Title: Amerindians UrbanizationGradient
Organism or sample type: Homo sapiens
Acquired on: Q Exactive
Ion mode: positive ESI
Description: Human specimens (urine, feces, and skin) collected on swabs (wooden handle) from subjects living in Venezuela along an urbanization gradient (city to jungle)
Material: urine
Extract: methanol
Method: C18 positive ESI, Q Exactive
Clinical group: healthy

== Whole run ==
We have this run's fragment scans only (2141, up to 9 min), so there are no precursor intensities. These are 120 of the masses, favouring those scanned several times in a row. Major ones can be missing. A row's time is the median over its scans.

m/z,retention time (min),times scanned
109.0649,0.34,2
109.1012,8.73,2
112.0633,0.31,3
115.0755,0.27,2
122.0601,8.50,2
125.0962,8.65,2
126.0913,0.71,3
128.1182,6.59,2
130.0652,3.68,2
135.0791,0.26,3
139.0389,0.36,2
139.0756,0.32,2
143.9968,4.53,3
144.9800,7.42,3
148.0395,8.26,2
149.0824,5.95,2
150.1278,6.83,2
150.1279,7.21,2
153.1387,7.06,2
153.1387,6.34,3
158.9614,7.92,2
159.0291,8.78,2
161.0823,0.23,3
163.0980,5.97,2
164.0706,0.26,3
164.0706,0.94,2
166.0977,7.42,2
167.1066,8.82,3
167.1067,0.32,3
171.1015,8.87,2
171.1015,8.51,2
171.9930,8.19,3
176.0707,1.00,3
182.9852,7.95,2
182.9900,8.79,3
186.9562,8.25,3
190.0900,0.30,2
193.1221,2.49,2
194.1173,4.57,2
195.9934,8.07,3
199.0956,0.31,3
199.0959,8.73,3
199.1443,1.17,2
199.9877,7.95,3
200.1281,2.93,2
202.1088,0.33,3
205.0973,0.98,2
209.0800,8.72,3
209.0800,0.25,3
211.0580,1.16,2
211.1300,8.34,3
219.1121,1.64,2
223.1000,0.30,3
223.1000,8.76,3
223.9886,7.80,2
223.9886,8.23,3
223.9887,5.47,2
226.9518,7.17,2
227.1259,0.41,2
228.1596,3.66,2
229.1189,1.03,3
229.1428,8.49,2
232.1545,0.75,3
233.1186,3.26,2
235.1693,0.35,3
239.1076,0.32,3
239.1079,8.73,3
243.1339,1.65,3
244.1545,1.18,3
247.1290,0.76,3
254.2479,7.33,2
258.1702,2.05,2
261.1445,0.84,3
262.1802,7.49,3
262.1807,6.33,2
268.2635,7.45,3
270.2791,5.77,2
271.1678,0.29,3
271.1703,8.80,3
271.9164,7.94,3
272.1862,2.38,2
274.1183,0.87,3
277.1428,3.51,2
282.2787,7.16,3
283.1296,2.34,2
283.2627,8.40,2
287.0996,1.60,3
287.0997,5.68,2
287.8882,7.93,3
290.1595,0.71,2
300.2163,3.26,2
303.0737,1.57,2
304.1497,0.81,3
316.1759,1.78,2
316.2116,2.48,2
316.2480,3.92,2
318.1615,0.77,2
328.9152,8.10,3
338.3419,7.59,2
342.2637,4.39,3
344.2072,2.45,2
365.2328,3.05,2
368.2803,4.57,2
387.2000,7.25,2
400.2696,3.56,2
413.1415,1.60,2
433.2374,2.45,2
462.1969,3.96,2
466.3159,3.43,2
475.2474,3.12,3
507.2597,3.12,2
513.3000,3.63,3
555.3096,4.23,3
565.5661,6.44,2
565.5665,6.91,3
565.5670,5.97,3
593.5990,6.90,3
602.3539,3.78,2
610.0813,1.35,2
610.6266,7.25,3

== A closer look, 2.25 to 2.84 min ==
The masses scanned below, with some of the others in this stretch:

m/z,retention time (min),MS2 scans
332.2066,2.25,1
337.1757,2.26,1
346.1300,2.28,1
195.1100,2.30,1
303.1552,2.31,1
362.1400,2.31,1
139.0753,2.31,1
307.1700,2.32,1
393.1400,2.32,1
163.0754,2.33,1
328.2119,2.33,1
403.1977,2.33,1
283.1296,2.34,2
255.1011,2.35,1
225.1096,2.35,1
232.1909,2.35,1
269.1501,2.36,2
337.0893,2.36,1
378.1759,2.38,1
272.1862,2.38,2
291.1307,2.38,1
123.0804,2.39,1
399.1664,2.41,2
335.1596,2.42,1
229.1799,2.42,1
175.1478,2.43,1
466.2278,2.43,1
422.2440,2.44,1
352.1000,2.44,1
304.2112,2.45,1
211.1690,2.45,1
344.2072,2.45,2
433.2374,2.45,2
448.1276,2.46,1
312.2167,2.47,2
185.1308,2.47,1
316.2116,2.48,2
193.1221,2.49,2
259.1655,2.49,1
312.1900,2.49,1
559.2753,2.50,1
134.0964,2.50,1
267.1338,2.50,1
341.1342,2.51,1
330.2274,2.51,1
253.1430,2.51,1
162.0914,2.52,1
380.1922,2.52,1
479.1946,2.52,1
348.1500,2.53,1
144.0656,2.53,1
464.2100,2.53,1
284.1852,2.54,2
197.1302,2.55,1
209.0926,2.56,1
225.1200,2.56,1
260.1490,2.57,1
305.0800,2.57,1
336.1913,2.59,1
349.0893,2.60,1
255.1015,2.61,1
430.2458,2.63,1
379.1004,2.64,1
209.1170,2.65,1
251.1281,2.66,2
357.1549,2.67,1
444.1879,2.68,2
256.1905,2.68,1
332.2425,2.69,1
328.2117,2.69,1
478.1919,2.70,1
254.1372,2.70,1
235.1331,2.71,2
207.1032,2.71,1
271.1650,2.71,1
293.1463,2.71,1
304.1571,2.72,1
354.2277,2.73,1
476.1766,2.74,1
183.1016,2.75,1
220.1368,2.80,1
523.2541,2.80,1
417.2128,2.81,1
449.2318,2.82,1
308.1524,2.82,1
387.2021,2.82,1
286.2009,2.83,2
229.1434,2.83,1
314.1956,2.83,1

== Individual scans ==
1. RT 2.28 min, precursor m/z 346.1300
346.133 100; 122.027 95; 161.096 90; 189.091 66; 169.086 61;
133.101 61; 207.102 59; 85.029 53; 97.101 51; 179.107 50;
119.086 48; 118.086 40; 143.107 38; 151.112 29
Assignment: Ion C15H24NO6S+, likely [M+H]+ of C15H23NO6S; structure open.
Peak assignments: 85.029 = C4H5O2+ | 97.101 = C7H13+ | 118.086 = C5H12NO2+ | 119.086 = C9H11+ | 122.027 = C3H8NO2S+ | 133.101 = C10H13+ | 143.107 = C8H15O2+ | 151.112 = C10H15O+ (loss of C5H9NO5S) | 161.096 = C11H13O+ (loss of C4H11NO5S) | 169.086 = C9H13O3+ (loss of C6H11NO3S) | 179.107 = C11H15O2+ (loss of C4H9NO4S) | 189.091 = C12H13O2+ | 207.102 = C12H15O3+ (loss of C3H9NO3S) | 346.133 = precursor

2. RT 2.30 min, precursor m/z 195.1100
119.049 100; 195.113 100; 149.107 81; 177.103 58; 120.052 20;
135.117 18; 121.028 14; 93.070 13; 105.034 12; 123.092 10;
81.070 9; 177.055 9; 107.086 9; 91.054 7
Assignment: Ion C10H15N2O2+, likely [M+H]+ of C10H14N2O2; structure open.
Peak assignments: 81.070 = C6H9+ (loss of C4H6N2O2) | 91.054 = C7H7+ (loss of C3H8N2O2) | 93.070 = C7H9+ (loss of C3H6N2O2) | 105.034 = C7H5O+ (loss of C3H10N2O) | 107.086 = C8H11+ (loss of C2H4N2O2) | 119.049 = C8H7O+ (loss of C2H8N2O) | 121.028 = C7H5O2+ (loss of C3H10N2) | 123.092 = C7H11N2+ (loss of C3H4O2) | 149.107 = C9H13N2+ (loss of CH2O2) | 177.103 = C10H13N2O+ (loss of H2O) | 195.113 = precursor

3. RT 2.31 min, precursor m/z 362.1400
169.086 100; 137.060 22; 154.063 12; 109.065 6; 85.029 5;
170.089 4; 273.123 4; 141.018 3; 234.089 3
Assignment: Small ions: 109.065 C7H9O+, 85.029 C4H5O2+. Formula: undetermined. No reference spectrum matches.

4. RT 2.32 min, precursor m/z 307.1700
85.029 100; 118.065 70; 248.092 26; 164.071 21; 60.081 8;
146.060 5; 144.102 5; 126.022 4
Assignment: Small ions: 118.065 C8H8N+, 85.029 C4H5O2+, 60.081 C3H10N+. Possible markers: 85.029 (the acylcarnitine marker). Formula: undetermined. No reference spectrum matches.

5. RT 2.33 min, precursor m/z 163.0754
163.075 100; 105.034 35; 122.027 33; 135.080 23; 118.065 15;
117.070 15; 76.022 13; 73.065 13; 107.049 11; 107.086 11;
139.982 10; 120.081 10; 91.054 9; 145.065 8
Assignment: Mass differences fit H2O to 145.065, CO to 135.080, CH2O2 to 117.070. Small ions: 118.065 C8H8N+, 117.070 C9H9+, 107.086 C8H11+, 91.054 C7H7+. Possible markers: 91.054 (benzyl or tropylium). Formula: undetermined. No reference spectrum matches.

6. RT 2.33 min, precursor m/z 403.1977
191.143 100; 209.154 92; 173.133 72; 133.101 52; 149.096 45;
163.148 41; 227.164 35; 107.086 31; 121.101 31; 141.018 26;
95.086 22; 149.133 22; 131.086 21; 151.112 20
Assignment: Ion C19H31O9+, likely [M+H]+ of C19H30O9; structure open.
Peak assignments: 95.086 = C7H11+ | 107.086 = C8H11+ | 121.101 = C9H13+ | 131.086 = C10H11+ | 133.101 = C10H13+ | 141.018 = C6H5O4+ | 149.096 = C10H13O+ | 149.133 = C11H17+ | 151.112 = C10H15O+ | 163.148 = C12H19+ | 173.133 = C13H17+ | 191.143 = C13H19O+ | 209.154 = C13H21O2+ (loss of C6H10O7) | 227.164 = C13H23O3+ (loss of C6H8O6)

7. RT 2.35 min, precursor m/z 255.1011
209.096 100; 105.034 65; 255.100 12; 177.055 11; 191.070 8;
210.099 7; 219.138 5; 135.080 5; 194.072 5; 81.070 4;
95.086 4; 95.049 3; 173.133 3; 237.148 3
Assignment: [M+H]+ of C16H14O3, probably Ketoprofen, CC(C(=O)O)c1cccc(C(=O)c2ccccc2)c1. Likely class: Benzene and substituted derivatives.
Candidates for C16H14O3 [M+H]+, with the chance of each: Ketoprofen, CC(C(=O)O)c1cccc(C(=O)c2ccccc2)c1 0.71 | something else 0.29
Peak assignments: 105.034 = C7H5O+ benzoyl | 135.080 = C9H11O+ (loss of C7H4O2) | 177.055 = C10H9O3+ (loss of C6H6) | 191.070 = C11H11O3+ (loss of C5H4) | 209.096 = C15H13O+ (loss of CH2O2) | 255.100 = precursor

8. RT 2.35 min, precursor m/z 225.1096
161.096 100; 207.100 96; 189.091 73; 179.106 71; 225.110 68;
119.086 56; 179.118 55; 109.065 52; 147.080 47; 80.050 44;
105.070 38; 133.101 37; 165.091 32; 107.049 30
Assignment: Mass differences fit H2O to 207.100. Small ions: 80.050 C5H6N+. Formula: undetermined. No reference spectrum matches.

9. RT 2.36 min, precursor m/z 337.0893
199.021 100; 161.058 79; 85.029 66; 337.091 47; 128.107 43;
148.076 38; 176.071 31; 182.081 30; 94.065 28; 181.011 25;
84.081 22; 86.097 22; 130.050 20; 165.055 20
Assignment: Mass differences fit C6H8O6 to 161.058. Small ions: 130.050 C5H8NO3+, 94.065 C6H8N+, 86.097 C5H12N+, 85.029 C4H5O2+, 84.081 C5H10N+. Possible markers: 86.097 (leucine or isoleucine immonium), 84.081 (lysine or pipecolate immonium). Formula: undetermined. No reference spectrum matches.

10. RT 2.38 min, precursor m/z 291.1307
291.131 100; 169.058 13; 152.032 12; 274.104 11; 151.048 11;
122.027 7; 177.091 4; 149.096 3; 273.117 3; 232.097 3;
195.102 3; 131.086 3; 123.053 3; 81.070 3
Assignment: Ion C13H20N2NaO4+, likely [M+Na]+ of C13H20N2O4; structure open.
Peak assignments: 81.070 = C6H9+ | 123.053 = C4H8N2NaO+ (loss of C9H12O3) | 131.086 = C10H11+ (loss of C3H9N2NaO4) | 149.096 = C10H13O+ (loss of C3H7N2NaO3) | 151.048 = C5H8N2NaO2+ (loss of C8H12O2) | 152.032 = C5H7NNaO3+ (loss of C8H13NO) | 169.058 = C5H10N2NaO3+ (loss of C8H10O) | 177.091 = C11H13O2+ (loss of C2H7N2NaO2) | 195.102 = C11H15O3+ (loss of C2H5N2NaO) | 232.097 = C13H14NO3+ | 274.104 = C13H17NNaO4+ (loss of NH3) | 291.131 = precursor

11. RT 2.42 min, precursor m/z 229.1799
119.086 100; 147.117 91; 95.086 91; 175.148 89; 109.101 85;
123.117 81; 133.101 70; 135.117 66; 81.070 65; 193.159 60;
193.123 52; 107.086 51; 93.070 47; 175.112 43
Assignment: Mass differences fit 2 H2O to 193.159, 3 H2O to 175.148. Small ions: 123.117 C9H15+, 109.101 C8H13+, 95.086 C7H11+, 81.070 C6H9+. Formula: undetermined. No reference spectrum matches.

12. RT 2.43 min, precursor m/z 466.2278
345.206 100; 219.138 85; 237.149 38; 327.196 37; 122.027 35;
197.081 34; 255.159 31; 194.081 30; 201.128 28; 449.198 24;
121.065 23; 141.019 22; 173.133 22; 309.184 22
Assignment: Ion C24H36NO6S+, likely [M+H]+ of C24H35NO6S; structure open. A better scan would help confirm this.
Peak assignments: 121.065 = C8H9O+ | 122.027 = C3H8NO2S+ | 141.019 = C6H5O4+ | 173.133 = C13H17+ | 194.081 = C10H12NO3+ | 197.081 = C10H13O4+ | 201.128 = C14H17O+ | 219.138 = C14H19O2+ | 237.149 = C14H21O3+ | 255.159 = C14H23O4+ | 309.184 = C21H25O2+ | 327.196 = C21H27O3+ (loss of C3H9NO3S) | 345.206 = C21H29O4+ (loss of C3H7NO2S) | 449.198 = C24H33O6S+ (loss of NH3)

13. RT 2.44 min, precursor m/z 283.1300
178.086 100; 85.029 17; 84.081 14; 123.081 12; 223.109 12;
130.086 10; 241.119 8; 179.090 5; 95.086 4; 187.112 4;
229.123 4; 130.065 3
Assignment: Tentative composition C13H19N2O5+. A better scan would help confirm this.
Peak assignments: 84.081 = C5H10N+ (loss of C8H9NO5) | 85.029 = C4H5O2+ (loss of C9H14N2O3) | 95.086 = C7H11+ (loss of C6H8N2O5) | 123.081 = C8H11O+ (loss of C5H8N2O4) | 130.086 = C6H12NO2+ (loss of C7H7NO3) | 178.086 = C10H12NO2+ (loss of C3H7NO3) | 241.119 = C11H17N2O4+ (loss of C2H2O)

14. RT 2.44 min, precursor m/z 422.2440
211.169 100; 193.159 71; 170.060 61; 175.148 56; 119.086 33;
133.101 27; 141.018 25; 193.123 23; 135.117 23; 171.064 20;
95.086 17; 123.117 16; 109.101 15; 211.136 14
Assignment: Formula candidates: C25H32N3O3+ 0.60. Top candidate: [M+H]+ of C25H31N3O3. Under C25H32N3O3+: assigned product ions: 211.169 C13H23O2+, 193.159 C13H21O+, 193.123 C12H17O2+, 175.148 C13H19+, 170.060 C11H8NO+, 135.117 C10H15+, 133.101 C10H13+, 123.117 C9H15+, 119.086 C9H11+, 109.101 C8H13+, 95.086 C7H11+. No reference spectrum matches.

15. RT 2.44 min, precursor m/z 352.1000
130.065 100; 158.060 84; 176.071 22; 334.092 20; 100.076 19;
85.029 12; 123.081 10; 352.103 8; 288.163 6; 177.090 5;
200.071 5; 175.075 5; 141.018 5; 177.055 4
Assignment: Small ions: 130.065 C9H8N+, 123.081 C8H11O+, 85.029 C4H5O2+. Possible markers: 130.065 (indole methylene). Formula candidates: C12H22N3O5S2+ 0.11. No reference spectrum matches.

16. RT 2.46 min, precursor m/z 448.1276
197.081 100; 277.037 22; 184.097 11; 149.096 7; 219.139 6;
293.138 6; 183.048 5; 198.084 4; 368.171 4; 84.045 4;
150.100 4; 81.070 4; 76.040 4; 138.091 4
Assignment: Formula candidates: C18H26NO10S+ 0.53. Under C18H26NO10S+: assigned product ions: 368.171 C18H26NO7+, 293.138 C16H21O5+, 277.037 C10H13O7S+, 219.139 C14H19O2+, 197.081 C10H13O4+, 184.097 C9H14NO3+, 183.048 C9H11O2S+, 149.096 C10H13O+. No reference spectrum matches.

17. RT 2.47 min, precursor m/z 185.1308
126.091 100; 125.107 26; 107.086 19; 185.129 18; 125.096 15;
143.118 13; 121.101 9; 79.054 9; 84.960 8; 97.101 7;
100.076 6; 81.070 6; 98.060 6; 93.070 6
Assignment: Ion C9H17N2O2+, likely [M+H]+ of C9H16N2O2; structure open.
Peak assignments: 79.054 = C6H7+ (loss of C3H10N2O2) | 81.070 = C6H9+ (loss of C3H8N2O2) | 93.070 = C7H9+ (loss of C2H8N2O2) | 97.101 = C7H13+ (loss of C2H4N2O2) | 98.060 = C5H8NO+ (loss of C4H9NO) | 100.076 = C5H10NO+ (loss of C4H7NO) | 107.086 = C8H11+ (loss of CH6N2O2) | 125.096 = C8H13O+ (loss of CH4N2O) | 125.107 = C7H13N2+ (loss of C2H4O2) | 126.091 = C7H12NO+ (loss of C2H5NO) | 143.118 = C7H15N2O+ (loss of C2H2O) | 185.129 = precursor

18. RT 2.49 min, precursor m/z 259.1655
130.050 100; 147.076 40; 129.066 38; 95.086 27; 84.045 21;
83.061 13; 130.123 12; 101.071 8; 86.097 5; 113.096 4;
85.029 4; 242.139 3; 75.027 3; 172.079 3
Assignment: Tentatively 4-methylhexanoylglutamine, CCC(C)CCC(=O)NC(CCC(N)=O)C(=O)O or a related isomer (C12H22N2O4, [M+H]+). Likely class: Carboxylic acids and derivatives.
Peak assignments: 83.061 = C4H7N2+ (loss of C8H16O4) | 84.045 = C4H6NO+ (loss of C8H17NO3) | 86.097 = C5H12N+ (loss of C7H11NO4) | 95.086 = C7H11+ (loss of C5H12N2O4) | 101.071 = C4H9N2O+ (loss of C8H14O3) | 129.066 = C5H9N2O2+ (loss of C7H14O2) | 130.050 = C5H8NO3+ (loss of C7H15NO) | 130.123 = C7H16NO+ (loss of C5H7NO3) | 147.076 = C5H11N2O3+ (loss of C7H12O)

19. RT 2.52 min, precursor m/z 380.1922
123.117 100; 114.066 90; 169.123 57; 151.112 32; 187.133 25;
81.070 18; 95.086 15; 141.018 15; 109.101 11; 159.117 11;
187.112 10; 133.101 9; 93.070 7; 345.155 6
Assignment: Ion C16H30NO9+, likely [M+NH4]+ of C16H26O9; structure open. A better scan would help confirm this.
Peak assignments: 81.070 = C6H9+ | 93.070 = C7H9+ | 95.086 = C7H11+ | 109.101 = C8H13+ | 123.117 = C9H15+ | 133.101 = C10H13+ | 141.018 = C6H5O4+ | 151.112 = C10H15O+ | 159.117 = C12H15+ | 169.123 = C10H17O2+ | 187.112 = C13H15O+ | 187.133 = C10H19O3+ (loss of C6H11NO6) | 345.155 = C16H25O8+ (loss of H2O + NH3)

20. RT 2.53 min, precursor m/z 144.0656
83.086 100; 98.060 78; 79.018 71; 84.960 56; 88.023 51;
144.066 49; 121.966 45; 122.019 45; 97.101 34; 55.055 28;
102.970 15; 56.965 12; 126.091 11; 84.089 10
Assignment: Ion C6H10NO3+, likely [M+H]+ of C6H9NO3; structure open. Much of the strong signal is not assigned to this ion.

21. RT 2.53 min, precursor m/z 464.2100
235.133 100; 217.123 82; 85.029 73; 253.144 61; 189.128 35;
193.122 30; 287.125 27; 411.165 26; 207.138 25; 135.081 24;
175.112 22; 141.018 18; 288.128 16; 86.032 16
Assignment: Small ions: 135.081 C9H11O+, 85.029 C4H5O2+. Formula: undetermined. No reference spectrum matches.

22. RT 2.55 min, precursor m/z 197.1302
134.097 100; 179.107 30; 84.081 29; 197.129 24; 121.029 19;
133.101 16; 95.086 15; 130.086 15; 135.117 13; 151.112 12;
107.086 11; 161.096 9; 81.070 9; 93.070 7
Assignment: Small ions: 151.112 C10H15O+, 135.117 C10H15+, 134.097 C9H12N+, 133.101 C10H13+, 130.086 C6H12NO2+, 107.086 C8H11+, 95.086 C7H11+, 93.070 C7H9+, 84.081 C5H10N+, 81.070 C6H9+. Possible markers: 84.081 (lysine or pipecolate immonium). Formula: undetermined. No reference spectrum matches.

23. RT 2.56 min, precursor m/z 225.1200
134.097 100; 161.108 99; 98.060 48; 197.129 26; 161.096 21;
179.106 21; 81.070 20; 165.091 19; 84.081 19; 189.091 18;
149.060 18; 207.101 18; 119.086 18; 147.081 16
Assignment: Small ions: 98.060 C5H8NO+, 84.081 C5H10N+, 81.070 C6H9+. Possible markers: 84.081 (lysine or pipecolate immonium). Formula: undetermined. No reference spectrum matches.

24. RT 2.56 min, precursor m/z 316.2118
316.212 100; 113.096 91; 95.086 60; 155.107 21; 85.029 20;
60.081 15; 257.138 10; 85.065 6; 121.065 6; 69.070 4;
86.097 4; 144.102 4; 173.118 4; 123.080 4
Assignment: Ion C16H30NO5+, likely [M+H]+ of C16H29NO5; structure open.
Peak assignments: 60.081 = C3H10N+ | 69.070 = C5H9+ | 85.029 = C4H5O2+ | 85.065 = C5H9O+ | 86.097 = C5H12N+ | 95.086 = C7H11+ | 113.096 = C7H13O+ | 121.065 = C8H9O+ | 123.080 = C8H11O+ (loss of C8H19NO4) | 144.102 = C7H14NO2+ (loss of C9H16O3) | 155.107 = C9H15O2+ (loss of C7H15NO3) | 173.118 = C9H17O3+ (loss of C7H13NO2) | 257.138 = C13H21O5+ (loss of C3H9N) | 316.212 = precursor

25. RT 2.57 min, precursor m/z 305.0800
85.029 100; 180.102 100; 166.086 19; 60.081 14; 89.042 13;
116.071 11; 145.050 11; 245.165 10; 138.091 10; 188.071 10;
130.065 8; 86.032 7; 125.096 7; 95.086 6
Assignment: Tentative composition C11H17N2O6S+.
Peak assignments: 60.081 = C3H10N+ | 85.029 = C4H5O2+ | 89.042 = C4H9S+ | 95.086 = C7H11+ | 116.071 = C5H10NO2+ (loss of C6H7NO4S) | 125.096 = C8H13O+ (loss of C3H4N2O5S) | 130.065 = C9H8N+ | 138.091 = C8H12NO+ (loss of C3H5NO5S) | 145.050 = C6H9O4+ (loss of C5H8N2O2S) | 166.086 = C9H12NO2+ (loss of C2H5NO4S) | 180.102 = C10H14NO2+ (loss of CH3NO4S)

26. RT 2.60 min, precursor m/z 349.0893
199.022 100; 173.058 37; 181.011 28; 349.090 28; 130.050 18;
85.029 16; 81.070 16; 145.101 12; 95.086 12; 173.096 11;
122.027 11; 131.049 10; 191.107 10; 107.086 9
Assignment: Tentative composition C15H18NaO8+. Another ion of the same compound would help confirm this.
Peak assignments: 81.070 = C6H9+ | 85.029 = C4H5O2+ | 95.086 = C7H11+ | 107.086 = C8H11+ | 131.049 = C9H7O+ | 145.101 = C11H13+ | 173.058 = C9H10NaO2+ (loss of C6H8O6) | 173.096 = C12H13O+ (loss of C3H5NaO7) | 181.011 = C6H6NaO5+ (loss of C9H12O3) | 191.107 = C12H15O2+ (loss of C3H3NaO6) | 199.022 = C6H8NaO6+ (loss of C9H10O2) | 349.090 = precursor

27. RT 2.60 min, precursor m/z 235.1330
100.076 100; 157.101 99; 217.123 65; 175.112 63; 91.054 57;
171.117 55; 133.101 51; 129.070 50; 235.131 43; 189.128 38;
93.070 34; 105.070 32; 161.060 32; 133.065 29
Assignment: The ion is C14H19O3+.
Peak assignments: 91.054 = C7H7+ (loss of C7H12O3) | 93.070 = C7H9+ (loss of C7H10O3) | 105.070 = C8H9+ (loss of C6H10O3) | 129.070 = C10H9+ (loss of C4H10O3) | 133.065 = C9H9O+ (loss of C5H10O2) | 133.101 = C10H13+ (loss of C4H6O3) | 157.101 = C12H13+ (loss of C2H6O3) | 161.060 = C10H9O2+ (loss of C4H10O) | 171.117 = C13H15+ (loss of CH2O2 + H2O) | 175.112 = C12H15O+ (loss of C2H4O2) | 189.128 = C13H17O+ (loss of CH2O2) | 217.123 = C14H17O2+ (loss of H2O) | 235.131 = precursor

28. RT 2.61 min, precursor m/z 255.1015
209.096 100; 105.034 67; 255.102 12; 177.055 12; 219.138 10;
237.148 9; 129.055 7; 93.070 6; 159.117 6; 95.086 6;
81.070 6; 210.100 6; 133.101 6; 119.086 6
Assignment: [M+H]+ of C16H14O3. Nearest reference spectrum Ketoprofen, CC(C(=O)O)c1cccc(C(=O)c2ccccc2)c1; the fit is partial, so an isomer is as likely. (Benzenoids / Benzene and substituted derivatives).
Peak assignments: 93.070 = C7H9+ (loss of C9H6O3) | 105.034 = C7H5O+ (loss of C9H10O2) | 177.055 = C10H9O3+ (loss of C6H6) | 209.096 = C15H13O+ (loss of CH2O2) | 255.102 = precursor

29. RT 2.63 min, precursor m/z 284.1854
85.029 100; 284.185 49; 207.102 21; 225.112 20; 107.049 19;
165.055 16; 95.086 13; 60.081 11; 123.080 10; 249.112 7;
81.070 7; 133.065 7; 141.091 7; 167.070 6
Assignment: Level 3: CAR 8:2 | C15H25NO4 | [M+H]+.
Peak assignments: 60.081 = C3H10N+ | 81.070 = C6H9+ | 85.029 = C4H5O2+ (loss of C11H21NO2) | 95.086 = C7H11+ (loss of C8H15NO4) | 107.049 = C7H7O+ (loss of C8H19NO3) | 123.080 = C8H11O+ (loss of C7H15NO3) | 133.065 = C9H9O+ | 141.091 = C8H13O2+ (loss of C7H13NO2) | 167.070 = C9H11O3+ (loss of C6H15NO) | 207.102 = C12H15O3+ | 225.112 = C12H17O4+ (loss of C3H9N) | 284.185 = precursor

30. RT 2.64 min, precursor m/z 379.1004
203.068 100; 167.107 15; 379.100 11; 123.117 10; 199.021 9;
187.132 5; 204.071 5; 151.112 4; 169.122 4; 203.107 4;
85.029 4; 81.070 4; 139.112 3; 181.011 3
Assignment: Tentative composition C16H20NaO9+. Another ion of the same compound would help confirm this.
Peak assignments: 123.117 = C9H15+ | 151.112 = C10H15O+ | 167.107 = C10H15O2+ | 169.122 = C10H17O2+ | 199.021 = C6H8NaO6+ (loss of C10H12O3) | 203.068 = C10H12NaO3+ (loss of C6H8O6) | 203.107 = C13H15O2+ (loss of C3H5NaO7) | 379.100 = precursor

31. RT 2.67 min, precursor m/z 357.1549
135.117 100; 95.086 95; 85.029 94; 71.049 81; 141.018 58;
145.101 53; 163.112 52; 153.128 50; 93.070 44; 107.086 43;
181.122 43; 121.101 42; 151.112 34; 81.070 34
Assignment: Mass differences fit C6H8O6 to 181.122. Small ions: 153.128 C10H17O+, 151.112 C10H15O+, 145.101 C11H13+, 135.117 C10H15+, 121.101 C9H13+, 107.086 C8H11+, 95.086 C7H11+, 93.070 C7H9+, 85.029 C4H5O2+, 81.070 C6H9+, 71.049 C4H7O+. Formula: undetermined. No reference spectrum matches.

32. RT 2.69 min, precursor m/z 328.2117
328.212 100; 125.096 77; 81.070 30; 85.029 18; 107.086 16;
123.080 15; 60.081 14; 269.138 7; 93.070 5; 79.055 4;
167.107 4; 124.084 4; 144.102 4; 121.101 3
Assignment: The ion is C17H30NO5+.
Peak assignments: 60.081 = C3H10N+ | 79.055 = C6H7+ | 81.070 = C6H9+ | 85.029 = C4H5O2+ | 93.070 = C7H9+ | 107.086 = C8H11+ | 123.080 = C8H11O+ | 125.096 = C8H13O+ | 144.102 = C7H14NO2+ (loss of C10H16O3) | 167.107 = C10H15O2+ (loss of C7H15NO3) | 269.138 = C14H21O5+ (loss of C3H9N) | 328.212 = precursor

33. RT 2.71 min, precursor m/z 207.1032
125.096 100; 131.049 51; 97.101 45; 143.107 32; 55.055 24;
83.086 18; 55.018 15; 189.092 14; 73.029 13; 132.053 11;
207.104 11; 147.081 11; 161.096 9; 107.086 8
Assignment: Mass differences fit H2O to 189.092. Small ions: 107.086 C8H11+, 97.101 C7H13+, 83.086 C6H11+, 73.029 C3H5O2+, 55.055 C4H7+, 55.018 C3H3O+. Formula: undetermined. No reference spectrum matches.

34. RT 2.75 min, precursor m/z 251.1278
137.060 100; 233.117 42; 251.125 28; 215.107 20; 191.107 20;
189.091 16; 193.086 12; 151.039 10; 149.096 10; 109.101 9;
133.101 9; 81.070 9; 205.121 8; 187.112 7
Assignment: The ion is C14H19O4+.
Peak assignments: 81.070 = C6H9+ (loss of C8H10O4) | 109.101 = C8H13+ (loss of C6H6O4) | 133.101 = C10H13+ (loss of C4H6O4) | 137.060 = C8H9O2+ (loss of C6H10O2) | 149.096 = C10H13O+ (loss of C4H6O3) | 151.039 = C8H7O3+ (loss of C6H12O) | 187.112 = C13H15O+ (loss of CH2O2 + H2O) | 189.091 = C12H13O2+ (loss of C2H6O2) | 191.107 = C12H15O2+ (loss of C2H4O2) | 193.086 = C11H13O3+ (loss of C3H6O) | 215.107 = C14H15O2+ (loss of 2 H2O) | 233.117 = C14H17O3+ (loss of H2O)

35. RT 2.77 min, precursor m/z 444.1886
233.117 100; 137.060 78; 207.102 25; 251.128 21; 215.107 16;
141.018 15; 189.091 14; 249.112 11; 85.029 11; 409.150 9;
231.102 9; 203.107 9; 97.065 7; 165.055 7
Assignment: Ion C20H30NO10+, likely [M+NH4]+ of C20H26O10; structure open. Likely class: Organooxygen compounds.
Candidates for C20H26O10 [M+NH4]+, with the chance of each: delta-CEHC glucuronide, Cc1cc(OC2OC(C(=O)O)C(O)C(O)C2O)cc2c1OC(C)(CCC(=O)O)CC2 0.13 | something else 0.87
Peak assignments: 85.029 = C4H5O2+ | 97.065 = C6H9O+ | 137.060 = C8H9O2+ | 141.018 = C6H5O4+ | 165.055 = C9H9O3+ | 189.091 = C12H13O2+ | 203.107 = C13H15O2+ | 207.102 = C12H15O3+ | 215.107 = C14H15O2+ | 231.102 = C14H15O3+ | 233.117 = C14H17O3+ | 249.112 = C14H17O4+ (loss of C6H13NO6) | 251.128 = C14H19O4+ (loss of C6H11NO6) | 409.150 = C20H25O9+ (loss of H2O + NH3)

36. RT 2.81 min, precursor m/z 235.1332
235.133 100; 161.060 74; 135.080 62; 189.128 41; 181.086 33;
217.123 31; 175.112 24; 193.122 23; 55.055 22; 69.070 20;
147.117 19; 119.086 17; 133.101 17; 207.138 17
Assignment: The ion is C14H19O3+.
Peak assignments: 55.055 = C4H7+ (loss of C10H12O3) | 69.070 = C5H9+ (loss of C9H10O3) | 119.086 = C9H11+ (loss of C5H8O3) | 133.101 = C10H13+ (loss of C4H6O3) | 135.080 = C9H11O+ (loss of C5H8O2) | 147.117 = C11H15+ (loss of C3H4O3) | 161.060 = C10H9O2+ (loss of C4H10O) | 175.112 = C12H15O+ (loss of C2H4O2) | 181.086 = C10H13O3+ (loss of C4H6) | 189.128 = C13H17O+ (loss of CH2O2) | 193.122 = C12H17O2+ (loss of C2H2O) | 207.138 = C13H19O2+ (loss of CO) | 217.123 = C14H17O2+ (loss of H2O) | 235.133 = precursor

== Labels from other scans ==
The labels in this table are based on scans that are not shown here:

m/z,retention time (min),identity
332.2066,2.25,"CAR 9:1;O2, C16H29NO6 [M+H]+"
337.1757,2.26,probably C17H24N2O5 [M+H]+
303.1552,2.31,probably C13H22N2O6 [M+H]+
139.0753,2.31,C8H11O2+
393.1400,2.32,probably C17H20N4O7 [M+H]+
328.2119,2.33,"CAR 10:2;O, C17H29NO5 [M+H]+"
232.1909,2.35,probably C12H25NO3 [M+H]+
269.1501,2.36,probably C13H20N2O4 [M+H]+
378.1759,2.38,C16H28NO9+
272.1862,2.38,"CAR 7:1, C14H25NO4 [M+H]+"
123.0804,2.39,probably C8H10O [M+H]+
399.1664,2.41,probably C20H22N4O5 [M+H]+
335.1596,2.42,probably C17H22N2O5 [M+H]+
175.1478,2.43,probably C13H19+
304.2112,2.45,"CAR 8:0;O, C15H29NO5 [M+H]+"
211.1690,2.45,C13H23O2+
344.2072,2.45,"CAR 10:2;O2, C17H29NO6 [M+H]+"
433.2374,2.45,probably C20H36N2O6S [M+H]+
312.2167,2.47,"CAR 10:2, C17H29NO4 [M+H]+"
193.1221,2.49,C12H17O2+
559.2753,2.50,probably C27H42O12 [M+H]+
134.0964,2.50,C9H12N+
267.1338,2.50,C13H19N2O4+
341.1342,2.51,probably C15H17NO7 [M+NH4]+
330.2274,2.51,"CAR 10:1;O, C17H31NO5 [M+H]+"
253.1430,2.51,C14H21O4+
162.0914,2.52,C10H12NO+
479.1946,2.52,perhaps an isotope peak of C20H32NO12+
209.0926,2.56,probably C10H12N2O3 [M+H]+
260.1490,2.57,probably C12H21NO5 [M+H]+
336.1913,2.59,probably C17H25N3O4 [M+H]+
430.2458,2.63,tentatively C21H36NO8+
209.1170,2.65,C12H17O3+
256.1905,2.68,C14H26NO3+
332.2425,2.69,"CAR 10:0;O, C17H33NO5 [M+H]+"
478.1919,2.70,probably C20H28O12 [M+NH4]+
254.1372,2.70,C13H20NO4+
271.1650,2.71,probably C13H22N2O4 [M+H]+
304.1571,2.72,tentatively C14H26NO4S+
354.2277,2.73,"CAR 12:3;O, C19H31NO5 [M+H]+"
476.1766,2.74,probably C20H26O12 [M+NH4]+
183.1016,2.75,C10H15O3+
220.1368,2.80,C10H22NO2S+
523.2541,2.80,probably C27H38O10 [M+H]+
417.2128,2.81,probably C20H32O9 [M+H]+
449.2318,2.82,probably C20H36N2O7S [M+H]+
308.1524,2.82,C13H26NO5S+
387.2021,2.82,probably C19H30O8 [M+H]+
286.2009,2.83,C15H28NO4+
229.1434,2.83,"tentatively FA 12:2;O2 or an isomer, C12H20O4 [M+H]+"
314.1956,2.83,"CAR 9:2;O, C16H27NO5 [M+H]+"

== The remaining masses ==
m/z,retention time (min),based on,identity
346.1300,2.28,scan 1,probably C15H23NO6S [M+H]+
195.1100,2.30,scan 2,probably C10H14N2O2 [M+H]+
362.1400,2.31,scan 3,unknown
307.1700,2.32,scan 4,unknown
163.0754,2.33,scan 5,unknown
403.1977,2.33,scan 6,probably C19H30O9 [M+H]+
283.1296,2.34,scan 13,tentatively C13H19N2O5+
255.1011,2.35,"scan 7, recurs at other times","likely Ketoprofen, C16H14O3 [M+H]+ (perhaps background, or a peak's tail)"
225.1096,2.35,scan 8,unknown
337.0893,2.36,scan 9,unknown
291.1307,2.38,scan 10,probably C13H20N2O4 [M+Na]+
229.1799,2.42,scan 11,unknown
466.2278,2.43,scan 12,probably C24H35NO6S [M+H]+
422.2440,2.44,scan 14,unknown
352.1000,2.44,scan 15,unknown
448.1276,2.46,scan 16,unknown
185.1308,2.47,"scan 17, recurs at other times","probably C9H16N2O2 [M+H]+ (perhaps background, or a peak's tail)"
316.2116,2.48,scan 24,probably C16H29NO5 [M+H]+
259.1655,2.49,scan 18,"tentatively 4-methylhexanoylglutamine or an isomer, C12H22N2O4 [M+H]+"
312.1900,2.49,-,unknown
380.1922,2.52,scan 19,probably C16H26O9 [M+NH4]+
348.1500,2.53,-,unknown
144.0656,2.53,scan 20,probably C6H9NO3 [M+H]+ (the spectrum may be mixed)
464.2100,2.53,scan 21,unknown
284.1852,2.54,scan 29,"CAR 8:2, C15H25NO4 [M+H]+"
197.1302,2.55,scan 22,unknown
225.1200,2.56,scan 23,unknown
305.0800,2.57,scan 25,tentatively C11H17N2O6S+
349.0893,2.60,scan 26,tentatively C15H18NaO8+
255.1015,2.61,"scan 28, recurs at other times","tentatively Ketoprofen or an isomer, C16H14O3 [M+H]+ (perhaps background, or a peak's tail)"
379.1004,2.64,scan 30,tentatively C16H20NaO9+
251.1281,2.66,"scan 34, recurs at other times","C14H19O4+ (perhaps background, or a peak's tail)"
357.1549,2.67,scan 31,unknown
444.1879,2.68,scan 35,probably C20H26O10 [M+NH4]+
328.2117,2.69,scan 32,C17H30NO5+
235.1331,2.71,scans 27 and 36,C14H19O3+
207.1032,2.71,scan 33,unknown
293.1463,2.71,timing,probably [M+Na]+ of the molecule that gives 271.1650 (C13H22N2O4)

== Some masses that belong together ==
- At 2.71 min, 2 masses probably come from one molecule, C13H22N2O4: 271.1650 [M+H]+ and 293.1463 [M+Na]+.